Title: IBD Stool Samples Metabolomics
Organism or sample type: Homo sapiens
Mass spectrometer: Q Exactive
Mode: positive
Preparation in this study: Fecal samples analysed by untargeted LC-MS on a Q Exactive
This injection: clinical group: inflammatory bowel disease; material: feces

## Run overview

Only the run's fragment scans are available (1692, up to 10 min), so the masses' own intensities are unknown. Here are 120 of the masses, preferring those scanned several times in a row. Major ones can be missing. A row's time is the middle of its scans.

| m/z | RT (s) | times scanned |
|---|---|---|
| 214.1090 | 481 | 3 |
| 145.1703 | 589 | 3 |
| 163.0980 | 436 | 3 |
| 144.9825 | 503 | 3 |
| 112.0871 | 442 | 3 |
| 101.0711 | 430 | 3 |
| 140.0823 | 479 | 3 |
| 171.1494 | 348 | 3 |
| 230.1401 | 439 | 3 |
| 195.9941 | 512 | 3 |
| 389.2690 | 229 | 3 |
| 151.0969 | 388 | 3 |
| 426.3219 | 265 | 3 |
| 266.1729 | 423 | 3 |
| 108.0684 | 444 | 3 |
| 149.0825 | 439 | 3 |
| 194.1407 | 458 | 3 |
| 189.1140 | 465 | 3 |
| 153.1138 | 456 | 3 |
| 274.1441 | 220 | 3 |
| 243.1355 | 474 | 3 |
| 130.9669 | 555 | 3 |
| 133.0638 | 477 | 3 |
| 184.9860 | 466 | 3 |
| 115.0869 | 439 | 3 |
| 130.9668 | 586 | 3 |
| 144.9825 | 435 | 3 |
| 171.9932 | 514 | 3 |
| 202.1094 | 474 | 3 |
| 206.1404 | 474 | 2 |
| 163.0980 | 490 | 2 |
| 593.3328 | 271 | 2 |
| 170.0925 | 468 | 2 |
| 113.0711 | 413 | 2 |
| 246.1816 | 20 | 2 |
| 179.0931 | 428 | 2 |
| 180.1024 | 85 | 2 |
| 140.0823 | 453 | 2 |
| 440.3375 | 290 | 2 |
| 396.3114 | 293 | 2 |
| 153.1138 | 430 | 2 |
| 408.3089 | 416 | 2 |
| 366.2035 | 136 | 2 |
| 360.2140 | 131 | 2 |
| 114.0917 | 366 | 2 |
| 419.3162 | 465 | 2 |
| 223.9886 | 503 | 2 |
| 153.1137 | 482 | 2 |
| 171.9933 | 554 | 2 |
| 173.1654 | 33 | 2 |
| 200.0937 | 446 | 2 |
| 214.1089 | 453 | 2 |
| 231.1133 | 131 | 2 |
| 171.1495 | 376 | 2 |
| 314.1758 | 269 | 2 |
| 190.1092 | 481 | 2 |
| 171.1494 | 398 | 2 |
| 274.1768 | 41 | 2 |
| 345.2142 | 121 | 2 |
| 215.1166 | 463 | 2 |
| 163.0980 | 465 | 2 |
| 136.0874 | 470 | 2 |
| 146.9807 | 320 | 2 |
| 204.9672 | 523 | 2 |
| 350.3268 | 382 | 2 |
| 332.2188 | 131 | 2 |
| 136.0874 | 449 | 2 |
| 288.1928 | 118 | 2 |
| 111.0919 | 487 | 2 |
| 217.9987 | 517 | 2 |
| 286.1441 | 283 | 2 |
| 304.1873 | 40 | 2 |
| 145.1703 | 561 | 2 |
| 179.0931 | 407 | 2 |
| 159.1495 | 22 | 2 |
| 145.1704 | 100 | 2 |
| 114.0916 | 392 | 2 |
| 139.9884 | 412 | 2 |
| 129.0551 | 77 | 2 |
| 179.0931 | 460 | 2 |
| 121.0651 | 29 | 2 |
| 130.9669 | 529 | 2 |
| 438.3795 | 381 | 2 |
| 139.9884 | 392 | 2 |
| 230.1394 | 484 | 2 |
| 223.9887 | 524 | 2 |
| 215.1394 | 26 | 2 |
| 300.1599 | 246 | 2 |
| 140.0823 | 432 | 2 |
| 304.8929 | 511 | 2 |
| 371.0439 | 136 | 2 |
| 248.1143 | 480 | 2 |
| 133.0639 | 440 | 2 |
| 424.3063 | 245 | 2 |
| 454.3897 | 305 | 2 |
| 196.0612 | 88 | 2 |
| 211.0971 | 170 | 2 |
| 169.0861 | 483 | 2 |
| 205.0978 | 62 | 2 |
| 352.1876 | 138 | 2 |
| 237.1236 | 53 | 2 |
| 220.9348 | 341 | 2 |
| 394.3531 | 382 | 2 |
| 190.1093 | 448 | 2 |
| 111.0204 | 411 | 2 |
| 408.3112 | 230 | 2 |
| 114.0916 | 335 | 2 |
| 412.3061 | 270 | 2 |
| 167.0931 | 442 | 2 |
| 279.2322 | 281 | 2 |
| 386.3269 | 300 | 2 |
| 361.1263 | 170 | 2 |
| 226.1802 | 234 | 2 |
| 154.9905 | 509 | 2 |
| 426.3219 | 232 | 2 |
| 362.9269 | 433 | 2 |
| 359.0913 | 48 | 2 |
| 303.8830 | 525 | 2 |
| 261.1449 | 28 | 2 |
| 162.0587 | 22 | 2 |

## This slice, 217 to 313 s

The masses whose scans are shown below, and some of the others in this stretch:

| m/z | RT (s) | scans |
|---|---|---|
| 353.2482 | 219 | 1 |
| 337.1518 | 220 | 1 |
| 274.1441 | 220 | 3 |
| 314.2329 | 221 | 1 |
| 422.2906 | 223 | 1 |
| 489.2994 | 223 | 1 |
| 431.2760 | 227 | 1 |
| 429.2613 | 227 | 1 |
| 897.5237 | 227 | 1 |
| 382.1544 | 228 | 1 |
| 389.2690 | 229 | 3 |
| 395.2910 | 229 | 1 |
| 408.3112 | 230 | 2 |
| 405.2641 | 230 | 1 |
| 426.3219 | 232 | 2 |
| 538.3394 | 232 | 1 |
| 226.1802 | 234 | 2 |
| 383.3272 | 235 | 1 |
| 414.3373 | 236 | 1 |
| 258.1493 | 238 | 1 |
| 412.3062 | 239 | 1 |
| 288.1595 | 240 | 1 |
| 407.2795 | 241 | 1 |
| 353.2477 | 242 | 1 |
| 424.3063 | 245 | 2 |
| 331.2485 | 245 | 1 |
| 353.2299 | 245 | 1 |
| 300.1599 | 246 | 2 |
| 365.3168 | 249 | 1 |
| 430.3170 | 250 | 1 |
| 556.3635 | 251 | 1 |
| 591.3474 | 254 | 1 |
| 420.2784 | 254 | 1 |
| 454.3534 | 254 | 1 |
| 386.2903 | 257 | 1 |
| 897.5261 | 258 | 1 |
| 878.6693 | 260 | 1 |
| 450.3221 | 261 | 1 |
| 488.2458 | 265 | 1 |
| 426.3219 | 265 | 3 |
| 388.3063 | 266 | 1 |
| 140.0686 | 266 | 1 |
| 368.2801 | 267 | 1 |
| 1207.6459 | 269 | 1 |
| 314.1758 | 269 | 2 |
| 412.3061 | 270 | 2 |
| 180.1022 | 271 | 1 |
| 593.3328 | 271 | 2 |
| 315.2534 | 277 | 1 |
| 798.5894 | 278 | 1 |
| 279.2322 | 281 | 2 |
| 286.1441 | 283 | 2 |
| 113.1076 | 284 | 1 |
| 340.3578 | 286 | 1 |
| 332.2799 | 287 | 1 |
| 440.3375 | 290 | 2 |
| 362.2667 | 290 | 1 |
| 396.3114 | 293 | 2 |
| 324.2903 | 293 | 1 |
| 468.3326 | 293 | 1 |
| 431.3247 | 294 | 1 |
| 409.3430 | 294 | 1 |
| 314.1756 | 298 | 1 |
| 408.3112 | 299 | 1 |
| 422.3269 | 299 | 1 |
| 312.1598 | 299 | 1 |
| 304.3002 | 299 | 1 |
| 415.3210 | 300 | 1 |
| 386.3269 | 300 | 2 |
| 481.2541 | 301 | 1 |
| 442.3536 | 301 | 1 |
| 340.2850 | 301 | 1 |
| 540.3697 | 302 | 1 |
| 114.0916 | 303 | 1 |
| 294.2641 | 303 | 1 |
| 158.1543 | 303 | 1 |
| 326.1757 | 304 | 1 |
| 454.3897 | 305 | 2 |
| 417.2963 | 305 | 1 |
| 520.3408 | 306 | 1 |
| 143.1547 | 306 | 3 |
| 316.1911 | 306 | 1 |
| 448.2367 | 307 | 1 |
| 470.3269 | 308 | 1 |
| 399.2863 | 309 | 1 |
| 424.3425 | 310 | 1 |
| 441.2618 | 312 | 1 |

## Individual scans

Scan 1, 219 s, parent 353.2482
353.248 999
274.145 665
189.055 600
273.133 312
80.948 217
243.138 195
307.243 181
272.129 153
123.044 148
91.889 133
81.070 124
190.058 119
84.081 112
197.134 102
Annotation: Losses from the precursor: CH2O2 to 307.243. Small ions: 123.044 C7H7O2+, 84.081 C5H10N+, 81.070 C6H9+. No confident formula. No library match.

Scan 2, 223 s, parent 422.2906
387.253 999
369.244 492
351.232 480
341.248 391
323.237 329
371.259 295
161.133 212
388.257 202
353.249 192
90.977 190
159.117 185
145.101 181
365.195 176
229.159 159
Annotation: Likely formula C24H36O5 ([M+NH4]+, ion C24H40NO5+).
Annotated peaks: 145.101 C11H13+; 159.117 C12H15+; 161.133 C12H17+; 229.159 C16H21O+; 323.237 C23H31O+; 341.248 C23H33O2+; 351.232 C24H31O2+; 369.244 C24H33O3+ (2 H2O + NH3 lost); 387.253 C24H35O4+ (H2O + NH3 lost)
Chance of each structure for C24H36O5 [M+NH4]+: 3alpha-Hydroxy-1,7-dioxo-5beta-cholan-24-oic Acid, CC(CCC(=O)O)C1CCC2C3C(=O)CC4CC(O)CC(=O)C4(C)C3CCC12C (14%); 3alpha,11-Dihydroxy-12-oxo-5beta-chol-9(11)-en-24-oic Acid, CC(CCC(=O)O)C1CCC2C3CCC4CC(O)CCC4(C)C3=C(O)C(=O)C12C (12%); 3a-7,12-diketo-cholanic-acid, CC(CCC(=O)O)C1CCC2C3C(=O)CC4CC(O)CCC4(C)C3CC(=O)C12C (12%); 6,7-diketolithocholic acid, CC(CCC(=O)O)C1CCC2C3C(=O)C(=O)C4CC(O)CCC4(C)C3CCC12C (6%); 2beta,3beta-Dihydroxy-6-oxo-5alpha-chol-7-en-24-oic acid, CC(CCC(=O)O)C1CCC2C3=CC(=O)C4CC(O)C(O)CC4(C)C3CCC21C (5%); none of these (51%)

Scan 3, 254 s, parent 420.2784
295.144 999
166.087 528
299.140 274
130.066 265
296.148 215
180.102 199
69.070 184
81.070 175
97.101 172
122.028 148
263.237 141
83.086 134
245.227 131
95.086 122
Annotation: Likely formula C21H41NO5S ([M+H]+, ion C21H42NO5S+).
Annotated peaks: 69.070 C5H9+; 81.070 C6H9+; 83.086 C6H11+; 95.086 C7H11+; 97.101 C7H13+; 122.028 C3H8NO2S+; 130.066 C9H8N+; 166.087 C9H12NO2+; 180.102 C10H14NO2+; 245.227 C18H29+; 263.237 C18H31O+

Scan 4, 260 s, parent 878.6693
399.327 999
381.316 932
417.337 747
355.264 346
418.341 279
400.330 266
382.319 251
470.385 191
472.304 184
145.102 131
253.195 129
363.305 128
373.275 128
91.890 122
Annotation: Small ions: 145.102 C11H13+. No confident formula. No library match.

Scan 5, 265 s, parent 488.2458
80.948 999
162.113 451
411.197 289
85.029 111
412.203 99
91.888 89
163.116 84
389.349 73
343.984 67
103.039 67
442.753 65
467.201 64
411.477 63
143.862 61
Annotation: Small ions: 162.113 C7H16NO3+, 103.039 C4H7O3+, 85.029 C4H5O2+. No confident formula. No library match.

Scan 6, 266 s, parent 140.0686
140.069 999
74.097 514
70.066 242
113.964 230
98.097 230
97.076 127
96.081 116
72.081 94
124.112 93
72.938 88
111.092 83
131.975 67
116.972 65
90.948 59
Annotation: Small ions: 72.081 C4H10N+, 70.066 C4H8N+. No confident formula. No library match.

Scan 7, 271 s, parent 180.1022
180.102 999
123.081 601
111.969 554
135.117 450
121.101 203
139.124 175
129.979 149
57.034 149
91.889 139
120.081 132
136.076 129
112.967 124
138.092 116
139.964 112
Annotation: The ion is C10H14NO2+. A better scan would help confirm this.

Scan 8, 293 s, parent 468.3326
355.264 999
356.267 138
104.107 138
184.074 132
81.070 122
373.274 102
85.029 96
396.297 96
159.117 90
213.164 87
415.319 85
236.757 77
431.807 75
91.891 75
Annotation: Best ion formula, uncertain: C26H46NO6+.
Annotated peaks: 81.070 C6H9+; 85.029 C4H5O2+; 159.117 C12H15+; 213.164 C16H21+; 355.264 C24H35O2+; 373.274 C24H37O3+

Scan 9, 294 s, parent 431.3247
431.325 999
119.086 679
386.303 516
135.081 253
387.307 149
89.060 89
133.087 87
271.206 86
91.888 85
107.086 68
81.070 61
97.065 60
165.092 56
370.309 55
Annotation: Probably FA 18:2 amide of lysine, C24H44N2O3, as [M+Na]+. This ion alone may not settle the call.
Annotated peaks: 81.070 C6H9+; 97.065 C6H9O+; 107.086 C8H11+; 119.086 C9H11+; 135.081 C9H11O+; 165.092 C10H13O2+; 370.309 C23H41NNaO+ (CH3NO2 lost); 386.303 C23H41NNaO2+ (CH3NO lost); 431.325 C24H44N2NaO3+ precursor

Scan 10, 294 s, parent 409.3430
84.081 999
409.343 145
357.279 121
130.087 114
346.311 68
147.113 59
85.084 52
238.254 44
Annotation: Appears at about the same time as scan 9, and the two masses fit one molecule, C24H44N2O3, as [M+Na]+ there and [M+H]+ here. So this ion is probably C24H45N2O3+.
Annotated peaks: 84.081 C5H10N+; 130.087 C6H12NO2+; 147.113 C6H15N2O2+; 238.254 C16H32N+; 346.311 C23H40NO+ (CH5NO2 lost); 409.343 C24H45N2O3+ precursor

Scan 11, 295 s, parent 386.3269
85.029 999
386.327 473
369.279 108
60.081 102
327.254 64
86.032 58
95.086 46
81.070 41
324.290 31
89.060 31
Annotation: CAR 15:0, C22H43NO4, [M+H]+; acylcarnitine by its class-specific fragments.
Annotated peaks: 60.081 C3H10N+; 81.070 C6H9+; 85.029 C4H5O2+; 95.086 C7H11+; 327.254 C19H35O4+ (C3H9N lost); 386.327 C22H44NO4+ precursor

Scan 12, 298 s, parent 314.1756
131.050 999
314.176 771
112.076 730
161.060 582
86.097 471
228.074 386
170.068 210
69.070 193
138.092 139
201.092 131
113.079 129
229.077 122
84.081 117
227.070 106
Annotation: The ion is C19H24NO3+. Class: Benzodioxoles.
Annotated peaks: 69.070 C5H9+; 84.081 C5H10N+; 86.097 C5H12N+; 112.076 C6H10NO+; 131.050 C9H7O+; 138.092 C8H12NO+; 161.060 C10H9O2+; 201.092 C13H13O2+; 227.070 C14H11O3+ (C5H13N lost); 314.176 C19H24NO3+ precursor

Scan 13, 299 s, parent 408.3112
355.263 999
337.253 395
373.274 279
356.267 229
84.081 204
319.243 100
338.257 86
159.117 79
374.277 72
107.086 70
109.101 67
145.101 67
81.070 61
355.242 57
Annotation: The ion is C24H42NO4+. Class: Steroids and steroid derivatives.
Annotated peaks: 81.070 C6H9+; 107.086 C8H11+; 109.101 C8H13+; 145.101 C11H13+; 159.117 C12H15+; 319.243 C24H31+; 337.253 C24H33O+; 355.263 C24H35O2+ (2 H2O + NH3 lost); 373.274 C24H37O3+ (H2O + NH3 lost)

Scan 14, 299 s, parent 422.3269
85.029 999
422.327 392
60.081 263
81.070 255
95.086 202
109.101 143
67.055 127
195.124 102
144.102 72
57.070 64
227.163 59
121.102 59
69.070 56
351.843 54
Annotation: The ion is C25H44NO4+.
Annotated peaks: 57.070 C4H9+; 60.081 C3H10N+; 67.055 C5H7+; 69.070 C5H9+; 81.070 C6H9+; 85.029 C4H5O2+; 95.086 C7H11+; 109.101 C8H13+; 121.102 C9H13+; 144.102 C7H14NO2+; 422.327 C25H44NO4+ precursor

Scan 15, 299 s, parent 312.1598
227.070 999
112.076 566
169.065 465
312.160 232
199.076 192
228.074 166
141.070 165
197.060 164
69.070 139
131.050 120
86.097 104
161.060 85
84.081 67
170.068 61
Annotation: [M+H]+ of C19H21NO3, probably Piperettine, O=C(C=CC=CC=Cc1ccc2c(c1)OCO2)N1CCCCC1.
Annotated peaks: 69.070 C5H9+; 84.081 C5H10N+ tetrahydropyridinium (piperidine type); 86.097 C5H12N+; 112.076 C6H10NO+; 131.050 C9H7O+; 141.070 C11H9+; 161.060 C10H9O2+; 169.065 C12H9O+; 197.060 C13H9O2+; 199.076 C13H11O2+; 227.070 C14H11O3+ (C5H11N lost); 312.160 C19H22NO3+ precursor
Chance of each structure for C19H21NO3 [M+H]+: Piperettine, O=C(C=CC=CC=Cc1ccc2c(c1)OCO2)N1CCCCC1 (72%); none of these (28%)

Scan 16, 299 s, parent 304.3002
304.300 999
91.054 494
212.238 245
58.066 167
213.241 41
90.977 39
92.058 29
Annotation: Benzododecinium, CCCCCCCCCCCC[N+](C)(C)Cc1ccccc1 or a close isomer (C21H38N, [M]+). Class: Benzene and substituted derivatives.
Annotated peaks: 58.066 C3H8N+; 91.054 C7H7+; 212.238 C14H30N+ (C7H8 lost); 304.300 C21H38N+ precursor

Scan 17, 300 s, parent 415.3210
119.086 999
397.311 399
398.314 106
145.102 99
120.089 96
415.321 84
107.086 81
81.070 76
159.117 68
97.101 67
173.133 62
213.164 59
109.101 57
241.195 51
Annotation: The ion is C27H43O3+.
Annotated peaks: 81.070 C6H9+; 97.101 C7H13+; 107.086 C8H11+; 109.101 C8H13+; 119.086 C9H11+; 145.102 C11H13+; 159.117 C12H15+; 173.133 C13H17+; 213.164 C16H21+; 241.195 C18H25+; 397.311 C27H41O2+ (H2O lost); 415.321 C27H43O3+ precursor

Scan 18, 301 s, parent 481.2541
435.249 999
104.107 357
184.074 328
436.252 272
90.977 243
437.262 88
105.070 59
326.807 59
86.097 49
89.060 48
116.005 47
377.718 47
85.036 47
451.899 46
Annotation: Losses from the precursor: CH2O2 to 435.249. Small ions: 105.070 C8H9+, 104.107 C5H14NO+. No confident formula. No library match.

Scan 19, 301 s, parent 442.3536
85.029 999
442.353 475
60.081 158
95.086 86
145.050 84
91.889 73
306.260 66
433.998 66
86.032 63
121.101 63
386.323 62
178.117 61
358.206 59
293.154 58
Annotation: Level 3: CAR 18:1;O | C25H47NO5 | [M+H]+.
Annotated peaks: 60.081 C3H10N+; 85.029 C4H5O2+; 95.086 C7H11+; 121.101 C9H13+; 145.050 C6H9O4+; 442.353 C25H48NO5+ precursor

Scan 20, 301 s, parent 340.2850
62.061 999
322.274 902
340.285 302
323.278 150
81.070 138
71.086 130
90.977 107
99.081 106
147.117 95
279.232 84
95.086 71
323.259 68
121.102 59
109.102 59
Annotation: The ion is C20H38NO3+.
Annotated peaks: 62.061 C2H8NO+; 71.086 C5H11+; 81.070 C6H9+; 95.086 C7H11+; 99.081 C6H11O+; 109.102 C8H13+; 121.102 C9H13+; 147.117 C11H15+; 279.232 C18H31O2+ (C2H7NO lost); 322.274 C20H36NO2+ (H2O lost); 323.259 C20H35O3+ (NH3 lost); 340.285 C20H38NO3+ precursor

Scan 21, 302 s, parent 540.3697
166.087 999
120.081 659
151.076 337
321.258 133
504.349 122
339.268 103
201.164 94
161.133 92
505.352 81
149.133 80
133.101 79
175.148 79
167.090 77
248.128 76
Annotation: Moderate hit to Phenylalanine conjugated chenodeoxycholic acid, CC(CCC(=O)NC(Cc1ccccc1)C(=O)O)C1CCC2C3C(O)CC4CC(O)CCC4(C)C3CCC12C; C33H49NO5 as [M+H]+. The formula is firmer than the structure. Could also be Phe-HDCA (CC(CCC(=O)NC(Cc1ccccc1)C(=O)O)C1CCC2C3CC(O)C4CC(O)CCC4(C)C3CCC12C).
Annotated peaks: 120.081 C8H10N+; 133.101 C10H13+; 149.133 C11H17+; 161.133 C12H17+; 166.087 C9H12NO2+; 175.148 C13H19+; 201.164 C15H21+; 248.128 C14H18NO3+; 321.258 C24H33+; 339.268 C24H35O+; 504.349 C33H46NO3+ (2 H2O lost)

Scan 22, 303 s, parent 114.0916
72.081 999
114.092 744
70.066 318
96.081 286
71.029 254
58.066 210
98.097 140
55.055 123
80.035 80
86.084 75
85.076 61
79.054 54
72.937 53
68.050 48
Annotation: The ion is C6H12NO+.
Annotated peaks: 55.055 C4H7+ (C2H5NO lost); 58.066 C3H8N+ (C3H4O lost); 68.050 C4H6N+ (C2H6O lost); 70.066 C4H8N+ (C2H4O lost); 72.081 C4H10N+ (C2H2O lost); 79.054 C6H7+ (H2O + NH3 lost); 96.081 C6H10N+ (H2O lost); 114.092 C6H12NO+ precursor

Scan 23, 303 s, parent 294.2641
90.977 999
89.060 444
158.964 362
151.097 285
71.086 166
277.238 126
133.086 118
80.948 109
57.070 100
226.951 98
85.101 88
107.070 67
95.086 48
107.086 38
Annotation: Likely formula C15H32O4 ([M+NH4]+, ion C15H36NO4+). Some main peaks are unassigned, so the spectrum may be mixed.

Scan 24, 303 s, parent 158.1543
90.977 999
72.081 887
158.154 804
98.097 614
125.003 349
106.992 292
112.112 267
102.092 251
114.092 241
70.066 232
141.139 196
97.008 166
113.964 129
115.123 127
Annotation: Likely formula C9H19NO ([M+H]+, ion C9H20NO+).

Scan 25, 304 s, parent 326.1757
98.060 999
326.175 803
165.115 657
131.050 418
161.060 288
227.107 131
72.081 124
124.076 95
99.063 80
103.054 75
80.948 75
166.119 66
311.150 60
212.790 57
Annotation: Tentatively O=C(C=CC=CCCC=Cc1ccc2c(c1)OCO2)N1CCCC1 (C20H23NO3, [M+H]+).
Annotated peaks: 72.081 C4H10N+; 98.060 C5H8NO+; 103.054 C8H7+; 124.076 C7H10NO+; 131.050 C9H7O+; 161.060 C10H9O2+; 165.115 C10H15NO+•; 227.107 C15H15O2+ (C5H9NO lost); 326.175 C20H24NO3+ precursor
Chance of each structure for C20H23NO3 [M+H]+: O=C(C=CC=CCCC=Cc1ccc2c(c1)OCO2)N1CCCC1 (70%); none of these (30%)

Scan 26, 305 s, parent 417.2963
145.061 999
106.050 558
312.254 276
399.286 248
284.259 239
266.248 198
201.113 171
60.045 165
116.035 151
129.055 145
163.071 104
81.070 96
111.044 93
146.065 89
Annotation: Likely formula C21H40N2O6 ([M+H]+, ion C21H41N2O6+).
Annotated peaks: 60.045 C2H6NO+; 81.070 C6H9+; 106.050 C3H8NO3+; 111.044 C6H7O2+; 116.035 C4H6NO3+; 129.055 C6H9O3+; 145.061 C5H9N2O3+; 163.071 C5H11N2O4+; 201.113 C10H17O4+; 266.248 C17H32NO+; 284.259 C17H34NO2+; 312.254 C18H34NO3+; 399.286 C21H39N2O5+ (H2O lost)
Chance of each structure for C21H40N2O6 [M+H]+: CCCCCCCCCCCCCC(O)CC(=O)NCC(=O)NC(CO)C(=O)O (in silico) (15%); CC(C)CCCCCCCCCCC(O)CC(=O)NCC(=O)NC(CO)C(=O)O (in silico) (6%); none of these (79%)

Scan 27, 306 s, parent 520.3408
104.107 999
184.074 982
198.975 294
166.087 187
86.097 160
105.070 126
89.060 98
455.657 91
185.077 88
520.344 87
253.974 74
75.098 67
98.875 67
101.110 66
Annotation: lysophosphatidylcholine; LPC 18:2; C26H50NO7P; [M+H]+.
Annotated peaks: 86.097 C5H12N+; 104.107 C5H14NO+; 105.070 C8H9+; 166.087 C9H12NO2+; 184.074 C5H15NO4P+; 520.344 C26H51NO7P+ precursor

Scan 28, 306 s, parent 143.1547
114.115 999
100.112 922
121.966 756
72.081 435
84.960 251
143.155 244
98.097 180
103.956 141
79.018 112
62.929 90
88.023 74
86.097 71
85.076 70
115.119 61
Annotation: Likely formula C8H18N2 ([M+H]+, ion C8H19N2+).
Annotated peaks: 72.081 C4H10N+ (C4H9N lost); 85.076 C4H9N2+ (C4H10 lost); 86.097 C5H12N+ (C3H7N lost); 98.097 C6H12N+ (C2H7N lost); 100.112 C6H14N+ (C2H5N lost); 143.155 C8H19N2+ precursor

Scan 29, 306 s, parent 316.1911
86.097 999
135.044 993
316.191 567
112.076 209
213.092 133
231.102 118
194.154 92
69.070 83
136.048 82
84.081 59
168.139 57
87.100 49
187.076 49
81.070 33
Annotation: Tentative: piperettine (C19H25NO3, [M+H]+), O=C(CCCCC=Cc1ccc2c(c1)OCO2)N1CCCCC1, or a close isomer.
Annotated peaks: 81.070 C6H9+; 84.081 C5H10N+; 86.097 C5H12N+; 112.076 C6H10NO+; 135.044 C8H7O2+; 187.076 C12H11O2+; 194.154 C12H20NO+; 213.092 C14H13O2+; 231.102 C14H15O3+ (C5H11N lost); 316.191 C19H26NO3+ precursor

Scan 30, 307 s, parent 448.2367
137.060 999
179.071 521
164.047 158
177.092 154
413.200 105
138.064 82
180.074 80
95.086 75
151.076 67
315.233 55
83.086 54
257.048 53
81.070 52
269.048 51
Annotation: Losses from the precursor: H2O + NH3 to 413.200. Small ions: 151.076 C9H11O2+, 137.060 C8H9O2+, 95.086 C7H11+, 83.086 C6H11+, 81.070 C6H9+. No confident formula. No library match.

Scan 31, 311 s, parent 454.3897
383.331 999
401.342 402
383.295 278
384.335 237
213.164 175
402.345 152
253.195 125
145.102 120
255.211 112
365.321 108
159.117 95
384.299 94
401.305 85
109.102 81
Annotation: [M+NH4]+ of C27H48O4; probably 5beta-cholestane-3alpha,7alpha,12alpha,26-tetrol, CC(CO)CCCC(C)C1CCC2C3C(O)CC4CC(O)CCC4(C)C3CC(O)C12C or a near isomer.
Annotated peaks: 109.102 C8H13+; 145.102 C11H13+; 159.117 C12H15+; 213.164 C16H21+; 365.321 C27H41+; 383.331 C27H43O+; 401.342 C27H45O2+ (2 H2O + NH3 lost)
Chance of each structure for C27H48O4 [M+NH4]+: 5beta-cholestane-3alpha,7alpha,12alpha,26-tetrol, CC(CO)CCCC(C)C1CCC2C3C(O)CC4CC(O)CCC4(C)C3CC(O)C12C (40%); 5beta-Cholestane-3alpha,7alpha,12alpha,23-tetrol, CC(C)CC(O)CC(C)C1CCC2C3C(O)CC4CC(O)CCC4(C)C3CC(O)C12C (5%); Cholestane-3,7,12,25-tetrol, CC(CCCC(C)(C)O)C1CCC2C3C(O)CC4CC(O)CCC4(C)C3CC(O)C12C (4%); 5alpha-Cholestane-3alpha,7alpha,16alpha,26-tetrol, CC(CO)CCCC(C)C1C(O)CC2C3C(O)CC4CC(O)CCC4(C)C3CCC21C (4%); 5beta-cholestane-3alpha,7alpha,12alpha,24-tetrol, CC(C)C(O)CCC(C)C1CCC2C3C(O)CC4CC(O)CCC4(C)C3CC(O)C12C (3%); none of these (44%)

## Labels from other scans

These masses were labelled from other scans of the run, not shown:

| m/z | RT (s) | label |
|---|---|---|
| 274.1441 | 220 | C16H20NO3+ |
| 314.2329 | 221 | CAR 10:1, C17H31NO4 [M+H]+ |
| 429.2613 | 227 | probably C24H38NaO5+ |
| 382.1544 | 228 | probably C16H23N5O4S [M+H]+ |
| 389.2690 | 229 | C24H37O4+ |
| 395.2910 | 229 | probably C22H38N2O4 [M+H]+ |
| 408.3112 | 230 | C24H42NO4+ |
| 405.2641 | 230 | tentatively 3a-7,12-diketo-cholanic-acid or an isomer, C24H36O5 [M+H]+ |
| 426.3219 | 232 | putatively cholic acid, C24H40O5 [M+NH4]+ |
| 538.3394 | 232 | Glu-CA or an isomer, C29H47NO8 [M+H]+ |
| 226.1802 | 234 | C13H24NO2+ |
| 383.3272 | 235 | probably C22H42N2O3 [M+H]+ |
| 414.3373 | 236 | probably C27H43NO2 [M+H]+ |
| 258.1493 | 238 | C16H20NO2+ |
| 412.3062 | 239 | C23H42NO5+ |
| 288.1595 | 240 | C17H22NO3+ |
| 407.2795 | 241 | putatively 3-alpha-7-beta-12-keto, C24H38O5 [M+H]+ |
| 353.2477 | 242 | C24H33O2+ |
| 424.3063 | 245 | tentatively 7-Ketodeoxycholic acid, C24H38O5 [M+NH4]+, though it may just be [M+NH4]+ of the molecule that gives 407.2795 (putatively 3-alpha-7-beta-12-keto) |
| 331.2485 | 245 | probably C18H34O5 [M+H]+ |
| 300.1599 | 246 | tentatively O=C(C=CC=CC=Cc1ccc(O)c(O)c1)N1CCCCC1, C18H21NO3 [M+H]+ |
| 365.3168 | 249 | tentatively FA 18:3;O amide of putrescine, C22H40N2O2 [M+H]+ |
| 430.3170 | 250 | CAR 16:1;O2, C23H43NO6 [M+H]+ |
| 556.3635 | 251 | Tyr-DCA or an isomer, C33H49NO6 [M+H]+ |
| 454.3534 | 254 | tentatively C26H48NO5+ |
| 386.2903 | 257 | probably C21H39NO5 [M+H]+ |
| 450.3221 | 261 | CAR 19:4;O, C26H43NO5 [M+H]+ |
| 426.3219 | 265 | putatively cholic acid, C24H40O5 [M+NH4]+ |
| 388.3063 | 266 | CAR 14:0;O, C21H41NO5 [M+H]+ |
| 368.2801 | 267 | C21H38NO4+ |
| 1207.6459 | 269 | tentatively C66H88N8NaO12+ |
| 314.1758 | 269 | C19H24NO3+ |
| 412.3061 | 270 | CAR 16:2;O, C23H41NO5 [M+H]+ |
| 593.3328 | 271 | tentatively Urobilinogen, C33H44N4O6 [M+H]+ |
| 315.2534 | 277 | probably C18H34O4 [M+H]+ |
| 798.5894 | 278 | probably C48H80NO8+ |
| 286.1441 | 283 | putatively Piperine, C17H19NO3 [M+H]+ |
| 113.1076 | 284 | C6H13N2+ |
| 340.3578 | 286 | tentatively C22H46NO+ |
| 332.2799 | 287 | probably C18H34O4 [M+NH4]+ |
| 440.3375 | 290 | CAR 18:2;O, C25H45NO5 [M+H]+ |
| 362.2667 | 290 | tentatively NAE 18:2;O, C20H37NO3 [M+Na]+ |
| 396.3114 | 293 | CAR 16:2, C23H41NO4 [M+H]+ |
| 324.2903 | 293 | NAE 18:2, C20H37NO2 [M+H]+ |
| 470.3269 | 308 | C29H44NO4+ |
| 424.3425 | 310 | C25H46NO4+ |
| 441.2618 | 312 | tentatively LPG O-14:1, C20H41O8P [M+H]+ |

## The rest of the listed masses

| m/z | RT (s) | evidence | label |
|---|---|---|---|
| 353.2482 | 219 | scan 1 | unlabelled |
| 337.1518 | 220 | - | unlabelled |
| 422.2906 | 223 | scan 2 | probably C24H36O5 [M+NH4]+ |
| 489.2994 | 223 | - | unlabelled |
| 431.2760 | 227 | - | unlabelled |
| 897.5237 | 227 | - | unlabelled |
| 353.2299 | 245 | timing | probably [M+Na]+ of the molecule that gives 331.2485 (C18H34O5) |
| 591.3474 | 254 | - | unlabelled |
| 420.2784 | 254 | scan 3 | probably C21H41NO5S [M+H]+ |
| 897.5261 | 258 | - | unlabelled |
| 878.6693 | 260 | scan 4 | unlabelled |
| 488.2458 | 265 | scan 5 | unlabelled |
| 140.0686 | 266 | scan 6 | unlabelled |
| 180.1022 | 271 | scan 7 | probably C10H14NO2+ |
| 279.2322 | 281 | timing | probably [M+H-2H2O]+ of the molecule that gives 315.2534 (C18H34O4) |
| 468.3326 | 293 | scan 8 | tentatively C26H46NO6+ |
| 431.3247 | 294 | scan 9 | likely FA 18:2 amide of lysine, C24H44N2O3 [M+Na]+ |
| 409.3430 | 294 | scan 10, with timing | probably [M+H]+ of the molecule that gives 431.3247 (likely FA 18:2 amide of lysine) |
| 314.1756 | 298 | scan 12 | C19H24NO3+ |
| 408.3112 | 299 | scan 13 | C24H42NO4+ |
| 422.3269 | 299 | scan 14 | C25H44NO4+ |
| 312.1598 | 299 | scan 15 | likely Piperettine, C19H21NO3 [M+H]+ |
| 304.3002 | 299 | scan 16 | Benzododecinium or an isomer, C21H38N [M]+, usually a lab contaminant |
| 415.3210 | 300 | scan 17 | C27H43O3+ |
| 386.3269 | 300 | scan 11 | CAR 15:0, C22H43NO4 [M+H]+ |
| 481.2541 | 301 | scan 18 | unlabelled |
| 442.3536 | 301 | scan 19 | CAR 18:1;O, C25H47NO5 [M+H]+ |
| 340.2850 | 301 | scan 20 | C20H38NO3+ |
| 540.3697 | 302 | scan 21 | tentatively Phenylalanine conjugated chenodeoxycholic acid or an isomer, C33H49NO5 [M+H]+ |
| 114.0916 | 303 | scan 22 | C6H12NO+ |
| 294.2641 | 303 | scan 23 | probably C15H32O4 [M+NH4]+ (the spectrum may be mixed) |
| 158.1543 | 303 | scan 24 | probably C9H19NO [M+H]+ |
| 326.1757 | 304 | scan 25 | tentatively O=C(C=CC=CCCC=Cc1ccc2c(c1)OCO2)N1CCCC1, C20H23NO3 [M+H]+ |
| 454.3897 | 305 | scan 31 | likely 5beta-cholestane-3alpha,7alpha,12alpha,26-tetrol or an isomer, C27H48O4 [M+NH4]+ |
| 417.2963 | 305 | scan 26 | probably C21H40N2O6 [M+H]+ |
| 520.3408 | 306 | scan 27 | LPC 18:2, C26H50NO7P [M+H]+ |
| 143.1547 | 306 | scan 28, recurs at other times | probably C8H18N2 [M+H]+ (perhaps background, or a peak's tail) |
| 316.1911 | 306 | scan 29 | tentatively piperettine or an isomer, C19H25NO3 [M+H]+ |
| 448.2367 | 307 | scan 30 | unlabelled |
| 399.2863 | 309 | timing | probably [M+H-H2O]+ of the molecule that gives 417.2963 (C21H40N2O6) |

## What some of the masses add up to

- At 245 s, 2 masses probably come from one molecule, C18H34O5: 331.2485 [M+H]+ and 353.2299 [M+Na]+.
- At 277 s, 2 masses probably come from one molecule, C18H34O4: 315.2534 [M+H]+ and 279.2322 [M+H-2H2O]+.
- At 294 s, 2 masses probably come from one molecule, likely FA 18:2 amide of lysine (C24H44N2O3): 431.3247 [M+Na]+ and 409.3430 [M+H]+.
- At 305 s, 2 masses probably come from one molecule, C21H40N2O6: 417.2963 [M+H]+ and 399.2863 [M+H-H2O]+.